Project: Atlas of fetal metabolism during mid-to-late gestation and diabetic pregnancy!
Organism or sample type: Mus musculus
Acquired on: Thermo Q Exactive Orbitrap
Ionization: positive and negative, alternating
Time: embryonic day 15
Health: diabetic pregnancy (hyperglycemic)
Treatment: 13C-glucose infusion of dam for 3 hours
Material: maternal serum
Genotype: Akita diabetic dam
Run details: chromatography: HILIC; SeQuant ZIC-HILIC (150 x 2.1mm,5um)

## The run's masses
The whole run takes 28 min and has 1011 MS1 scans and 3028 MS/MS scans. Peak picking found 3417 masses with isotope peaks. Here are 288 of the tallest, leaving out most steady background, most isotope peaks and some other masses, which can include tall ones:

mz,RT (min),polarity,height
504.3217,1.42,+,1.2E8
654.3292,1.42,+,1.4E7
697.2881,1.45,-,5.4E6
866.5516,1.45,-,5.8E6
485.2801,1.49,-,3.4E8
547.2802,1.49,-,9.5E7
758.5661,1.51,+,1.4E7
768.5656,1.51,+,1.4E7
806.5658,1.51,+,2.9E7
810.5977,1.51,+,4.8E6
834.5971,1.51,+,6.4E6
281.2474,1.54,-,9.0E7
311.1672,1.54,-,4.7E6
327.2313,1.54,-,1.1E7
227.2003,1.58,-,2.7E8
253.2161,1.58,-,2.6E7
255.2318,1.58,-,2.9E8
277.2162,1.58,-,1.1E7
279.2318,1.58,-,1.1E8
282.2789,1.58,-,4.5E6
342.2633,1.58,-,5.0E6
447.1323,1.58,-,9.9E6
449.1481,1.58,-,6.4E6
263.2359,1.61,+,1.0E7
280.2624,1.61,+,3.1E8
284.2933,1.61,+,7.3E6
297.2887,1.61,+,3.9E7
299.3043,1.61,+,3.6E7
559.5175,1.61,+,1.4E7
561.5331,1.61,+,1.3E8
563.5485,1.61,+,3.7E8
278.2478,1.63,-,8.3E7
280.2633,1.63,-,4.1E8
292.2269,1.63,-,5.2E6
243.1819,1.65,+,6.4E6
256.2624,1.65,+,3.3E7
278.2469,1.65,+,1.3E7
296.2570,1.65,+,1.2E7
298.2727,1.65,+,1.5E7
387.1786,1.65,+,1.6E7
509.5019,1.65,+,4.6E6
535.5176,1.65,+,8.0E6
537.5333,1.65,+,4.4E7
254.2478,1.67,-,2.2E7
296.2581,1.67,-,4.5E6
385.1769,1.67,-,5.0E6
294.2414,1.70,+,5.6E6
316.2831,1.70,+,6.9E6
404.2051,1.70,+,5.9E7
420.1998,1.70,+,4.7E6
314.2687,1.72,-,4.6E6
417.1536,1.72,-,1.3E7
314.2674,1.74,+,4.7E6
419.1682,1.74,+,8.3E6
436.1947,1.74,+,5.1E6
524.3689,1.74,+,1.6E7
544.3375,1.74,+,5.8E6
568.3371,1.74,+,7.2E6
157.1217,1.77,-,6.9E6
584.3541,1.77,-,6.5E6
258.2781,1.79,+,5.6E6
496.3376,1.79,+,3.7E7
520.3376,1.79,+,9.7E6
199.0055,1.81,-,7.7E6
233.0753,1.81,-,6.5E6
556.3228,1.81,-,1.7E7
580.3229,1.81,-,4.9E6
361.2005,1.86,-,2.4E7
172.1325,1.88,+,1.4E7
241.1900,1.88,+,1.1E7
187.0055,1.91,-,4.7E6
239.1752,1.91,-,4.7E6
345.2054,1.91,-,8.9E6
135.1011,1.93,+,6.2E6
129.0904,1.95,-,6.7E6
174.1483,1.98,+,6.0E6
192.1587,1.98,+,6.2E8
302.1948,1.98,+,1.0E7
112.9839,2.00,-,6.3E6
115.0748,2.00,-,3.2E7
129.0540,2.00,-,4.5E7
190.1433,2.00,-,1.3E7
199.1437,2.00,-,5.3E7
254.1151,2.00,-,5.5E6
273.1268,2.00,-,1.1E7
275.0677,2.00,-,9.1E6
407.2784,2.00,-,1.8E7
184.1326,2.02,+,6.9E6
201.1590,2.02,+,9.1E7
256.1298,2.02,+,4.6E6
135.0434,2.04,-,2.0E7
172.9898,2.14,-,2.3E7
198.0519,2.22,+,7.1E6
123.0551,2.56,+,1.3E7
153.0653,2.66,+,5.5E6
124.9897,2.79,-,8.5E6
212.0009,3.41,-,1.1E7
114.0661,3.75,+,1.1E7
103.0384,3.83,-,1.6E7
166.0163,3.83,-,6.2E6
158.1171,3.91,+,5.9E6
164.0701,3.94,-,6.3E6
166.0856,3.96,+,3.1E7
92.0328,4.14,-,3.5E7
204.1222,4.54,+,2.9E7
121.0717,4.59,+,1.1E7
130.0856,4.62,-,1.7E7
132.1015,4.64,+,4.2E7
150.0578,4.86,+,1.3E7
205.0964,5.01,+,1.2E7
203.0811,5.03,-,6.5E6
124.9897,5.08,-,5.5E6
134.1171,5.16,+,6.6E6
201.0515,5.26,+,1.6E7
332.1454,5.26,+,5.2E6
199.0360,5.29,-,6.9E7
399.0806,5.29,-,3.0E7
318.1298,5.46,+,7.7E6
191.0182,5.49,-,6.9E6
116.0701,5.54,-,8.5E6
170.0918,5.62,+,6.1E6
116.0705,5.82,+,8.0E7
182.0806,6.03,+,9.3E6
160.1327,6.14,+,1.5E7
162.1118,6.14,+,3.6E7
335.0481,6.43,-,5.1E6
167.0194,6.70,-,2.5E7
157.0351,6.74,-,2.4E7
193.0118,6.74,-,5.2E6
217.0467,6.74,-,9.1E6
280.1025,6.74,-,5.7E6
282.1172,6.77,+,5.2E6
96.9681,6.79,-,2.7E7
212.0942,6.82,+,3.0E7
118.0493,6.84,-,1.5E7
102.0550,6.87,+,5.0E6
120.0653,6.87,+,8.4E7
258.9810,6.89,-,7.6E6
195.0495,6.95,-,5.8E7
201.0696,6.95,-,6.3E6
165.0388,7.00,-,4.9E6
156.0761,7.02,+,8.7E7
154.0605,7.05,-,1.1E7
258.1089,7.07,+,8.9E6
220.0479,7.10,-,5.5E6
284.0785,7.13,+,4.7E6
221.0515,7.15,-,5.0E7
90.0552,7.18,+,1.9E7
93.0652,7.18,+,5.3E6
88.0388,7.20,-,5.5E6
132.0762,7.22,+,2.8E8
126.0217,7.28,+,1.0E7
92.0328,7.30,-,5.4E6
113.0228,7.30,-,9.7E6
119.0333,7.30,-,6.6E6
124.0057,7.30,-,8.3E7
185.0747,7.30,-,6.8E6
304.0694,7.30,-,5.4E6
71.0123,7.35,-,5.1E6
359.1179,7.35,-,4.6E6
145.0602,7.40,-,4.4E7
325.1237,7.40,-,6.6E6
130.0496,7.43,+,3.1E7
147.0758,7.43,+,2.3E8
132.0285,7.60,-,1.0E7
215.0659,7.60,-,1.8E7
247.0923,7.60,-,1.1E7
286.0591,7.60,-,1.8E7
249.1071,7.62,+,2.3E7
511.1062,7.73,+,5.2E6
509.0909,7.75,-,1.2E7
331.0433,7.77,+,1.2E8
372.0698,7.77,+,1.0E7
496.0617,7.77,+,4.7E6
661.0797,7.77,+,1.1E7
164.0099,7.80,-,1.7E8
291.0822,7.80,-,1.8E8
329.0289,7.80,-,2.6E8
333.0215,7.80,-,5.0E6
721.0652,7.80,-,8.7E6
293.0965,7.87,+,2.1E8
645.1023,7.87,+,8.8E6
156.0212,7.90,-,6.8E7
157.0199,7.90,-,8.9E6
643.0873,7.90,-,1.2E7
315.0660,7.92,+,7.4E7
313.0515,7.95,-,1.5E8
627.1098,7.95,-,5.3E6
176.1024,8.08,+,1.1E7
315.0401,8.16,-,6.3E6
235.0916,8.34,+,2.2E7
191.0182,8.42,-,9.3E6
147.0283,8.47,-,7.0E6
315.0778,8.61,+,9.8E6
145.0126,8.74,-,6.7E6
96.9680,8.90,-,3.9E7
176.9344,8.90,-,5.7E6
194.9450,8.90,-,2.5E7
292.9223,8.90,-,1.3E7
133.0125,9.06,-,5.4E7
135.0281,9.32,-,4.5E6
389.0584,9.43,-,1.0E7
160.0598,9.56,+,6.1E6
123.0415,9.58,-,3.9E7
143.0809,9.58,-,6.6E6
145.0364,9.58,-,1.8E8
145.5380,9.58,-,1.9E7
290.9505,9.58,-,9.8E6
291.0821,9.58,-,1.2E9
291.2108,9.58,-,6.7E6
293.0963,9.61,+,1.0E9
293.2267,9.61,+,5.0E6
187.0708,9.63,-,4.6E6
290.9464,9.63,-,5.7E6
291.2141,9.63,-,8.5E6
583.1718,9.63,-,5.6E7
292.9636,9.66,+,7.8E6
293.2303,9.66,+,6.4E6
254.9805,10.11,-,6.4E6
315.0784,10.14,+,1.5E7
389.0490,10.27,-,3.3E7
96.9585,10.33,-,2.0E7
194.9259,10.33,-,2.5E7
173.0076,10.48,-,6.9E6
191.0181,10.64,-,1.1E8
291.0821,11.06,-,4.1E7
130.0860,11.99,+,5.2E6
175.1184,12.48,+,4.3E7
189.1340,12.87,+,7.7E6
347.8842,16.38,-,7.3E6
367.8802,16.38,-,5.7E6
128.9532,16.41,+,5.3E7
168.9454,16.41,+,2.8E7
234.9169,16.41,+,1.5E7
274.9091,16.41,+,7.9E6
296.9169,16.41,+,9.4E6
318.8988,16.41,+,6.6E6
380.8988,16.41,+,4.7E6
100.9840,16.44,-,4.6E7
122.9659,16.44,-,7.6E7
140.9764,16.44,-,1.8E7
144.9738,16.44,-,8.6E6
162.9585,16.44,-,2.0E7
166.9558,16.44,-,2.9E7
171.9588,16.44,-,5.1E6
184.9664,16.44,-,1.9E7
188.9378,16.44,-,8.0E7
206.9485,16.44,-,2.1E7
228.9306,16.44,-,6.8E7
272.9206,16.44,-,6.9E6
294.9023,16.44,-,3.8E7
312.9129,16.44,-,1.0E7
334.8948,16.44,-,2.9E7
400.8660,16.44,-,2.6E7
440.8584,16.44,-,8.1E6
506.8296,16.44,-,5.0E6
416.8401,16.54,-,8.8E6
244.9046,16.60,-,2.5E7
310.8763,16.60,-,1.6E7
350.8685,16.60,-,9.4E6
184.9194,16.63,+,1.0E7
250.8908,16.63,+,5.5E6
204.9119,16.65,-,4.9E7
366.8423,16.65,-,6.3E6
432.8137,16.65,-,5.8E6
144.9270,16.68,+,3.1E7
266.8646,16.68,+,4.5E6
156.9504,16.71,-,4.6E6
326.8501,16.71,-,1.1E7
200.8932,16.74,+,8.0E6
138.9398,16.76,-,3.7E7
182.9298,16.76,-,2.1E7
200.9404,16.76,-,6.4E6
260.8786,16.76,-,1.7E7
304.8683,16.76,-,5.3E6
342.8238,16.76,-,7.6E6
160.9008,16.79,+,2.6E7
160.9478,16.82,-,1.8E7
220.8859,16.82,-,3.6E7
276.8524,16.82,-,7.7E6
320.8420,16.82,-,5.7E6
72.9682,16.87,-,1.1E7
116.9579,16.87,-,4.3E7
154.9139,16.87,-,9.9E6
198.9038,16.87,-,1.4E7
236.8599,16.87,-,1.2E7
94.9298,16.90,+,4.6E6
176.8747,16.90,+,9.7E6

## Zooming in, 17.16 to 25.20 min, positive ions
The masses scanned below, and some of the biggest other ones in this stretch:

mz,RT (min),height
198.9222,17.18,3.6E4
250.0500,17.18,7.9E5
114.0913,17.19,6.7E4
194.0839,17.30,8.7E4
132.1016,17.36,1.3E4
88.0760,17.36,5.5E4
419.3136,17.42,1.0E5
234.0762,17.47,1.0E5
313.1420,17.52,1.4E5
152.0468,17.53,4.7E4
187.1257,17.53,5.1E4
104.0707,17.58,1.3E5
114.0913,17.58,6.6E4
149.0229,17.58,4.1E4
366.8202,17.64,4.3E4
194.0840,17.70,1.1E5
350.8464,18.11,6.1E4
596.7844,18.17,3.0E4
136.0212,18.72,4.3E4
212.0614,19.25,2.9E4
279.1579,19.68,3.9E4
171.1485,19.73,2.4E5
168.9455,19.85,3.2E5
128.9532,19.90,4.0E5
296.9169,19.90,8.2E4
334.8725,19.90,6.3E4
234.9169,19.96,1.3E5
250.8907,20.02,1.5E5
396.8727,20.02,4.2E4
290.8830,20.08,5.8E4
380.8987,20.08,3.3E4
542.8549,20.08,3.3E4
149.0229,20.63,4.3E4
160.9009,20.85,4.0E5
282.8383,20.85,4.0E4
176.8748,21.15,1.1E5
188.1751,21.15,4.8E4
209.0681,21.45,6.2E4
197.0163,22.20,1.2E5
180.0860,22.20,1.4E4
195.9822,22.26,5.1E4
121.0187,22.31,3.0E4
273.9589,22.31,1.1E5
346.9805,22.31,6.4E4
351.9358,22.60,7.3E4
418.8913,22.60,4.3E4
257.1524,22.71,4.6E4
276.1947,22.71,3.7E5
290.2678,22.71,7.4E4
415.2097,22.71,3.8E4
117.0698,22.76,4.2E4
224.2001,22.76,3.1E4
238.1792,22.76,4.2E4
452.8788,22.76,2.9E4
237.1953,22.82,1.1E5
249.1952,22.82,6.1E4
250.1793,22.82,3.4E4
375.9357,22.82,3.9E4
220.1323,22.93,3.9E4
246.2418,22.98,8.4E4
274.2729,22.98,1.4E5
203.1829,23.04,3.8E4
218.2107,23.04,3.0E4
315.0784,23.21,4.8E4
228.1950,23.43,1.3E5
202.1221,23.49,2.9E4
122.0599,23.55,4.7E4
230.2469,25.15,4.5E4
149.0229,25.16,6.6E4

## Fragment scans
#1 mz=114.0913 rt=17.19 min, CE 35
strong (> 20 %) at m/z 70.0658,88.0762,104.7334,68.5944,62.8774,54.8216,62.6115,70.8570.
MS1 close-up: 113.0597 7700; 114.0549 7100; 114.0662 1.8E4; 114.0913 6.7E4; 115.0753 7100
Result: Ion C6H12NO+, likely [M+H]+ of C6H11NO; structure open. Confidence 0.86.
Annotated peaks: 70.0658 = C4H8N+; 88.0762 = C4H10NO+
Ranked candidates for C6H13NO2 [M+H-H2O]+: 0.16 4-(2-Hydroxyethyl)morpholine, OCCN1CCOCC1; 0.84 something else

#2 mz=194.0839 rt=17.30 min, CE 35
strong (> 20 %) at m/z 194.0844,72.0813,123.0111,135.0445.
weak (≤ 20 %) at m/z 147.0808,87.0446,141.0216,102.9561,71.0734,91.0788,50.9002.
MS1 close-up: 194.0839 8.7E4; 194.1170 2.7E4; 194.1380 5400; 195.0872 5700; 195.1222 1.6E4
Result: Best ion formula, uncertain: C7H16NO3S+. Confidence 0.77.
Annotated peaks: 72.0813 = C4H10N+; 87.0446 = C4H7O2+; 123.0111 = C3H7O3S+; 194.0844 = precursor

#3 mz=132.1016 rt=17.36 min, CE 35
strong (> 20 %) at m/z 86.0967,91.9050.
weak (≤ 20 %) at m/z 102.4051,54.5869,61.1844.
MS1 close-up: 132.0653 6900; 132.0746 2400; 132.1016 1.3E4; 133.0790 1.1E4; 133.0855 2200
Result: Ion C6H14NO2+, likely [M+H]+ of C6H13NO2; structure open. Confidence 0.92. Class: Carboxylic acids and derivatives. A better scan would help confirm this.
Annotated peaks: 86.0967 = C5H12N+
Ranked candidates for C6H13NO2 [M+H]+: 0.41 Leucine, CC(C)CC(N)C(=O)O; 0.09 Isoleucine, CCC(C)C(N)C(=O)O; 0.50 something else

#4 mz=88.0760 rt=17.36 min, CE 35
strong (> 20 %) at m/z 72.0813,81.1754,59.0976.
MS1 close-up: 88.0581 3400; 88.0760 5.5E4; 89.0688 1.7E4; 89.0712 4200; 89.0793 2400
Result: Ion formula C4H10NO+; adduct and structure open. A better scan would help confirm this.

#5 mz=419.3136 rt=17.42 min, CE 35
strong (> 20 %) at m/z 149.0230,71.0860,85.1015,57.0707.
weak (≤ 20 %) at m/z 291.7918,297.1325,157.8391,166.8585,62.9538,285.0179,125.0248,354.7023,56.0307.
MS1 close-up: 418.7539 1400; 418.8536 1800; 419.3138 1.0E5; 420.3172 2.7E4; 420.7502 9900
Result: Ion C26H43O4+, likely [M+H]+ of C26H42O4; structure open. Confidence 0.97. Class: Benzene and substituted derivatives.
Annotated peaks: 57.0707 = C4H9+; 71.0860 = C5H11+; 85.1015 = C6H13+; 149.0230 = C8H5O3+

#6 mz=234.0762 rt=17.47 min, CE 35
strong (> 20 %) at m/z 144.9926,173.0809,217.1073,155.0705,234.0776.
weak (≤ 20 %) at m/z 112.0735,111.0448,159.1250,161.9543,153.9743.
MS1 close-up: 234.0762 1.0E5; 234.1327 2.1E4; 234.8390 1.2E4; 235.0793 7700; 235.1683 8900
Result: [M+Na]+ of C7H17NO4S; best candidate, uncertain: C[N+](C)(CCO)CCCS(=O)(=O)[O-]. Confidence 0.59. Class: Organic sulfonic acids and derivatives.
Annotated peaks: 111.0448 = C6H7O2+; 112.0735 = C4H11NNaO+; 144.9926 = C3H6NaO3S+; 234.0776 = precursor
Ranked candidates for C7H17NO4S [M+Na]+: 0.59 C[N+](C)(CCO)CCCS(=O)(=O)[O-]; 0.41 something else

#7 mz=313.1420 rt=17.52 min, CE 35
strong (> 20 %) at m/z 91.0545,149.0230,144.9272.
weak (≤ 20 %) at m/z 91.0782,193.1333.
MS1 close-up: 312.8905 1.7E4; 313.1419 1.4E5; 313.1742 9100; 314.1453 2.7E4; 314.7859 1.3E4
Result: Likely Benzyl butyl phthalate, CCCCOC(=O)c1ccccc1C(=O)OCc1ccccc1 or a close isomer (C19H20O4, [M+H]+). Confidence 0.85. Class: Benzene and substituted derivatives.
Annotated peaks: 91.0545 = C7H7+; 149.0230 = C8H5O3+

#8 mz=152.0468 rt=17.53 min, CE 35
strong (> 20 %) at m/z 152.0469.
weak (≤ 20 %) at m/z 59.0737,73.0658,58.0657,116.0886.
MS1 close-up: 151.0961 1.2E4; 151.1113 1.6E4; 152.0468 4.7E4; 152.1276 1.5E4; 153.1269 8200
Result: Ion C6H11KNO+, likely [M+K]+ of C6H11NO; structure open. This ion alone may not settle the call. Confidence 0.70.
Annotated peaks: 58.0657 = C3H8N+; 73.0658 = C4H9O+; 152.0469 = precursor

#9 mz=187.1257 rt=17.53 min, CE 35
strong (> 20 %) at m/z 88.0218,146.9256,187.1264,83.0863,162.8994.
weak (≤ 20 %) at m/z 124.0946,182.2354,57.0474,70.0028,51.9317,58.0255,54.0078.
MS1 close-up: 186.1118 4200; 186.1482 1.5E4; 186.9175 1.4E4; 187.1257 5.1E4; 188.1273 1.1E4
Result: Ion formula C9H19N2S+; adduct and structure open. A better scan would help confirm this.

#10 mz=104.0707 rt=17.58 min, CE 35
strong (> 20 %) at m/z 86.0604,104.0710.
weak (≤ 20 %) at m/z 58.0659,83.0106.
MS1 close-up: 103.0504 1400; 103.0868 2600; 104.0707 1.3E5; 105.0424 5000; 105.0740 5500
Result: Best ion formula, uncertain: C4H10NO2+. Confidence 0.87.
Annotated peaks: 58.0659 = C3H8N+; 86.0604 = C4H8NO+; 104.0710 = precursor
Ranked candidates for C4H9NO2 [M+H]+: 0.18 HBA, CC(O)CC(N)=O; 0.06 azetidin-1-ylmethanediol, OC(O)N1CCC1; 0.76 something else

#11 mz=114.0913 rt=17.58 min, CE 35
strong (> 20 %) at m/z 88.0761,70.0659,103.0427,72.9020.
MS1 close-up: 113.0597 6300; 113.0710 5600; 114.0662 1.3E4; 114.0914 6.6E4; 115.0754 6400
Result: Best ion formula, uncertain: C6H12NO+. Confidence 0.72.
Annotated peaks: 70.0659 = C4H8N+; 88.0761 = C4H10NO+
Ranked candidates for C6H11NO [M+H]+: 0.14 2,4,5-trimethyl-2,5-dihydro-1,3-oxazole, CC1=NC(C)OC1C; 0.86 something else

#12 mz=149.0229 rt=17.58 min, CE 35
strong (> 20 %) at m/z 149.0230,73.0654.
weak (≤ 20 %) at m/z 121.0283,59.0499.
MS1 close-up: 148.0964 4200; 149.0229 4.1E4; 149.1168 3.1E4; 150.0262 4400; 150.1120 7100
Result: Ion formula C8H5O3+; adduct and structure open. A better scan would help confirm this.

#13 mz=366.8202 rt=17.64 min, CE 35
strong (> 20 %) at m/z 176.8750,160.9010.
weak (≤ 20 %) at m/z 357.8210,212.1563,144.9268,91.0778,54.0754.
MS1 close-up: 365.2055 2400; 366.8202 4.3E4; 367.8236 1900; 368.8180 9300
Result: Reads as inorganic or metal-containing ion. Confidence 0.80.

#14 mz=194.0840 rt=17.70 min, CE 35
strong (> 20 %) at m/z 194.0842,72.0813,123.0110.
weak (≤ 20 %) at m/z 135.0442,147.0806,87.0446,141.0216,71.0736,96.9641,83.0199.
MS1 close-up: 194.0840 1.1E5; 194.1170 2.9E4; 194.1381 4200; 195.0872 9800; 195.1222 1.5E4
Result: Best ion formula, uncertain: C7H16NO3S+. Confidence 0.77.
Annotated peaks: 72.0813 = C4H10N+; 87.0446 = C4H7O2+; 123.0110 = C3H7O3S+; 194.0842 = precursor

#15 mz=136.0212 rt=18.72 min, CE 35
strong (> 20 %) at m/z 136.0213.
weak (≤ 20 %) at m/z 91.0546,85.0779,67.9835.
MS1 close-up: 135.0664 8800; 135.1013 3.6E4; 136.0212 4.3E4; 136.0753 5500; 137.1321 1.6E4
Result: Best ion formula, uncertain: C7H6NS+.

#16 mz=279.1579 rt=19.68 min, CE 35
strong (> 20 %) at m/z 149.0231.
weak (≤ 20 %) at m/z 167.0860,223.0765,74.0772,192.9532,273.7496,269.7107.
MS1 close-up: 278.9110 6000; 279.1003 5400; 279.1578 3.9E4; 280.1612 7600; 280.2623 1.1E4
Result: Ion C16H23O4+, likely [M+H]+ of C16H22O4; structure open. Confidence 0.70. Class: Benzene and substituted derivatives.
Annotated peaks: 149.0231 = C8H5O3+; 167.0860 = C13H11+
Ranked candidates for C16H22O4 [M+H]+: 0.29 Diisobutyl phthalate, CC(C)COC(=O)c1ccccc1C(=O)OCC(C)C; 0.06 Dibutyl phthalate, CCCCOC(=O)c1ccccc1C(=O)OCCCC; 0.04 MEHP, CCCCC(CC)COC(=O)c1ccccc1C(=O)O; 0.03 Octyl hydrogen phthalate, CCCCCCCCOC(=O)c1ccccc1C(=O)O; 0.58 something else

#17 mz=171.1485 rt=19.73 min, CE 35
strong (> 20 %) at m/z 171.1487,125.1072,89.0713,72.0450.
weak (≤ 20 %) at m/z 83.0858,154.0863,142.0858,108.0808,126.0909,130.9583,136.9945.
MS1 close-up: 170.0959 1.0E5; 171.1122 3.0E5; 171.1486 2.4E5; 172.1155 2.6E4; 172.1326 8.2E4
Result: Ion C9H19N2O+, likely [M+H]+ of C9H18N2O; structure open. Confidence 0.81. The spectrum may be mixed.
Annotated peaks: 72.0450 = C3H6NO+; 83.0858 = C6H11+; 89.0713 = C3H9N2O+; 108.0808 = C7H10N+; 125.1072 = C7H13N2+; 126.0909 = C7H12NO+; 171.1487 = precursor

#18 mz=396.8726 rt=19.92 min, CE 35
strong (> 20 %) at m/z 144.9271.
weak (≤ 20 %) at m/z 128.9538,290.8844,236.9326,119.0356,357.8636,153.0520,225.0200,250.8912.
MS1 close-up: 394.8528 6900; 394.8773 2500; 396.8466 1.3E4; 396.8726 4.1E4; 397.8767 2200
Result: Reads as inorganic or metal-containing ion. Confidence 0.80.

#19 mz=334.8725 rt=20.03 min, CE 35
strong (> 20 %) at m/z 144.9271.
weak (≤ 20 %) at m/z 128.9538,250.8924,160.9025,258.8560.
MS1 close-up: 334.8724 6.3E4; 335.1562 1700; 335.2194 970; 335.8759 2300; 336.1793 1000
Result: Reads as inorganic or metal-containing ion. Confidence 0.80.

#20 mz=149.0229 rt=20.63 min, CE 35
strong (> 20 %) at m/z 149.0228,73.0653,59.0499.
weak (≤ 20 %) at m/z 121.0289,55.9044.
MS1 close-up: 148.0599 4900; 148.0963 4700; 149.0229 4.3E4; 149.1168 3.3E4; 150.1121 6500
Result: Best ion formula, uncertain: C8H5O3+. A better scan would help confirm this.

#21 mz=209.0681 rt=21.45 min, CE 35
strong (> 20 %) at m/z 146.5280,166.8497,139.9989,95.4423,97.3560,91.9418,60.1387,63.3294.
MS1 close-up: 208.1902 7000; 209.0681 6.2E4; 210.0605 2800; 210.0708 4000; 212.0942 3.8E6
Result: Best ion formula, uncertain: C8H14KN2O2+. This ion alone may not settle the call. Much of the strong signal is not assigned to this ion.

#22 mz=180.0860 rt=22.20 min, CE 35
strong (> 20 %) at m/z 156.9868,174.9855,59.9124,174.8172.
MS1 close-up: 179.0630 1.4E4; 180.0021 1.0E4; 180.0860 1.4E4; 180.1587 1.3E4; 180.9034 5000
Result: Best ion formula, uncertain: C6H14NO5+. Much of the strong signal is not assigned to this ion. The spectrum may be mixed.

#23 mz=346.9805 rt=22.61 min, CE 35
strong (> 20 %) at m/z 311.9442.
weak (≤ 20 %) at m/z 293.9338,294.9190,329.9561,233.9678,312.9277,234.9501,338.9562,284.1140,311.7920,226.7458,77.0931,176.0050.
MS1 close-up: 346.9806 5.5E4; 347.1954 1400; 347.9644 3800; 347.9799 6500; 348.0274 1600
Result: Reads as inorganic or metal-containing ion. Confidence 0.80.

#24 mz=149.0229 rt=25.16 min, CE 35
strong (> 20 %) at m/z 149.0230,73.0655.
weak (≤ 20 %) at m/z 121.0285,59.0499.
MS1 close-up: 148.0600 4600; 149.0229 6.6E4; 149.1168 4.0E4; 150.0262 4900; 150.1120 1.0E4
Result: Best ion formula, uncertain: C8H5O3+. A better scan would help confirm this.

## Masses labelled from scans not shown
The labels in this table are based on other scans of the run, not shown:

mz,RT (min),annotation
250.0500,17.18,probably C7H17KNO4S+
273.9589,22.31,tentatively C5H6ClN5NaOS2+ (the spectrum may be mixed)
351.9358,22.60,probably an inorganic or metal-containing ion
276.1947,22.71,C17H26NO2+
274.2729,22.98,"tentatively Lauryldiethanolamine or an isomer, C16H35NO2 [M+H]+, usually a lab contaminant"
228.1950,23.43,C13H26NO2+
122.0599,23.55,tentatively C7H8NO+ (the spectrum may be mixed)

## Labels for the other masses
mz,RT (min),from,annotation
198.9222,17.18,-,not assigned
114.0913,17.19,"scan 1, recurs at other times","probably C6H11NO [M+H]+ (perhaps background, or a peak's tail)"
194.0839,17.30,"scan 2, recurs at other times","tentatively C7H16NO3S+ (perhaps background, or a peak's tail)"
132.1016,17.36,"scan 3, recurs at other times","probably C6H13NO2 [M+H]+ (perhaps background, or a peak's tail)"
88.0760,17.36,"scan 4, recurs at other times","probably C4H10NO+ (perhaps background, or a peak's tail)"
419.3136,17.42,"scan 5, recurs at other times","probably C26H42O4 [M+H]+ (perhaps background, or a peak's tail)"
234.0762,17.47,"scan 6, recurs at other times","tentatively C[N+](C)(CCO)CCCS(=O)(=O)[O-], C7H17NO4S [M+Na]+, usually a lab contaminant (perhaps background, or a peak's tail)"
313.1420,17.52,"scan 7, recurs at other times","likely Benzyl butyl phthalate or an isomer, C19H20O4 [M+H]+, usually a lab contaminant (perhaps background, or a peak's tail)"
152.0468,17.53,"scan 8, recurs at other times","probably C6H11NO [M+K]+ (perhaps background, or a peak's tail)"
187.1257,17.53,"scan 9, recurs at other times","probably C9H19N2S+ (perhaps background, or a peak's tail)"
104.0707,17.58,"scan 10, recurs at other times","tentatively C4H10NO2+ (perhaps background, or a peak's tail)"
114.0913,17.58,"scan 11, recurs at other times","tentatively C6H12NO+ (perhaps background, or a peak's tail)"
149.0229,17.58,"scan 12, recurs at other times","probably C8H5O3+ (perhaps background, or a peak's tail)"
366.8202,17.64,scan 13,probably an inorganic or metal-containing ion
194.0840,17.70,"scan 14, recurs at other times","tentatively C7H16NO3S+ (perhaps background, or a peak's tail)"
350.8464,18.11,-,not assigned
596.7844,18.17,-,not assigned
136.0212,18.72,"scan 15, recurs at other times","tentatively C7H6NS+ (perhaps background, or a peak's tail)"
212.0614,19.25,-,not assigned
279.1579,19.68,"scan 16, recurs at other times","probably C16H22O4 [M+H]+ (perhaps background, or a peak's tail)"
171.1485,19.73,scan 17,probably C9H18N2O [M+H]+ (the spectrum may be mixed)
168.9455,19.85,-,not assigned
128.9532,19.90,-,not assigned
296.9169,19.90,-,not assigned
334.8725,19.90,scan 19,probably an inorganic or metal-containing ion
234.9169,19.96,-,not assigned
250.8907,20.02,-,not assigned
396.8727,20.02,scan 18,probably an inorganic or metal-containing ion
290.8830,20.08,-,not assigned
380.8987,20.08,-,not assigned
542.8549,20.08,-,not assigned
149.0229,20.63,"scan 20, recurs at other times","tentatively C8H5O3+ (perhaps background, or a peak's tail)"
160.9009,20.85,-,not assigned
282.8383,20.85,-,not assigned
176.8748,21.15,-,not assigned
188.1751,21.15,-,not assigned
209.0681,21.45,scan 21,tentatively C8H14KN2O2+ (the spectrum may be mixed)
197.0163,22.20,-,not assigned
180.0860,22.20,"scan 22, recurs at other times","tentatively C6H14NO5+ (the spectrum may be mixed) (perhaps background, or a peak's tail)"
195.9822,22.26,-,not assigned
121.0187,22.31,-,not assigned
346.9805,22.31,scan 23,probably an inorganic or metal-containing ion
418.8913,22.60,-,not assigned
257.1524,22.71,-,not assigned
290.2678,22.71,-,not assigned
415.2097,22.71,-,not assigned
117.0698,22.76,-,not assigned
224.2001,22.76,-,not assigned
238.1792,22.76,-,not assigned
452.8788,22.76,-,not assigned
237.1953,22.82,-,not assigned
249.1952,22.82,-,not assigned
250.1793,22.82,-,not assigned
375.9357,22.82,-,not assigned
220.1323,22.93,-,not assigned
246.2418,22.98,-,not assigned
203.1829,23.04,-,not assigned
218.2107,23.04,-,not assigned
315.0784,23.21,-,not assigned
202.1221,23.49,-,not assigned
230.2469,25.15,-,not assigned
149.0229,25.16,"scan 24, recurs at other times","tentatively C8H5O3+ (perhaps background, or a peak's tail)"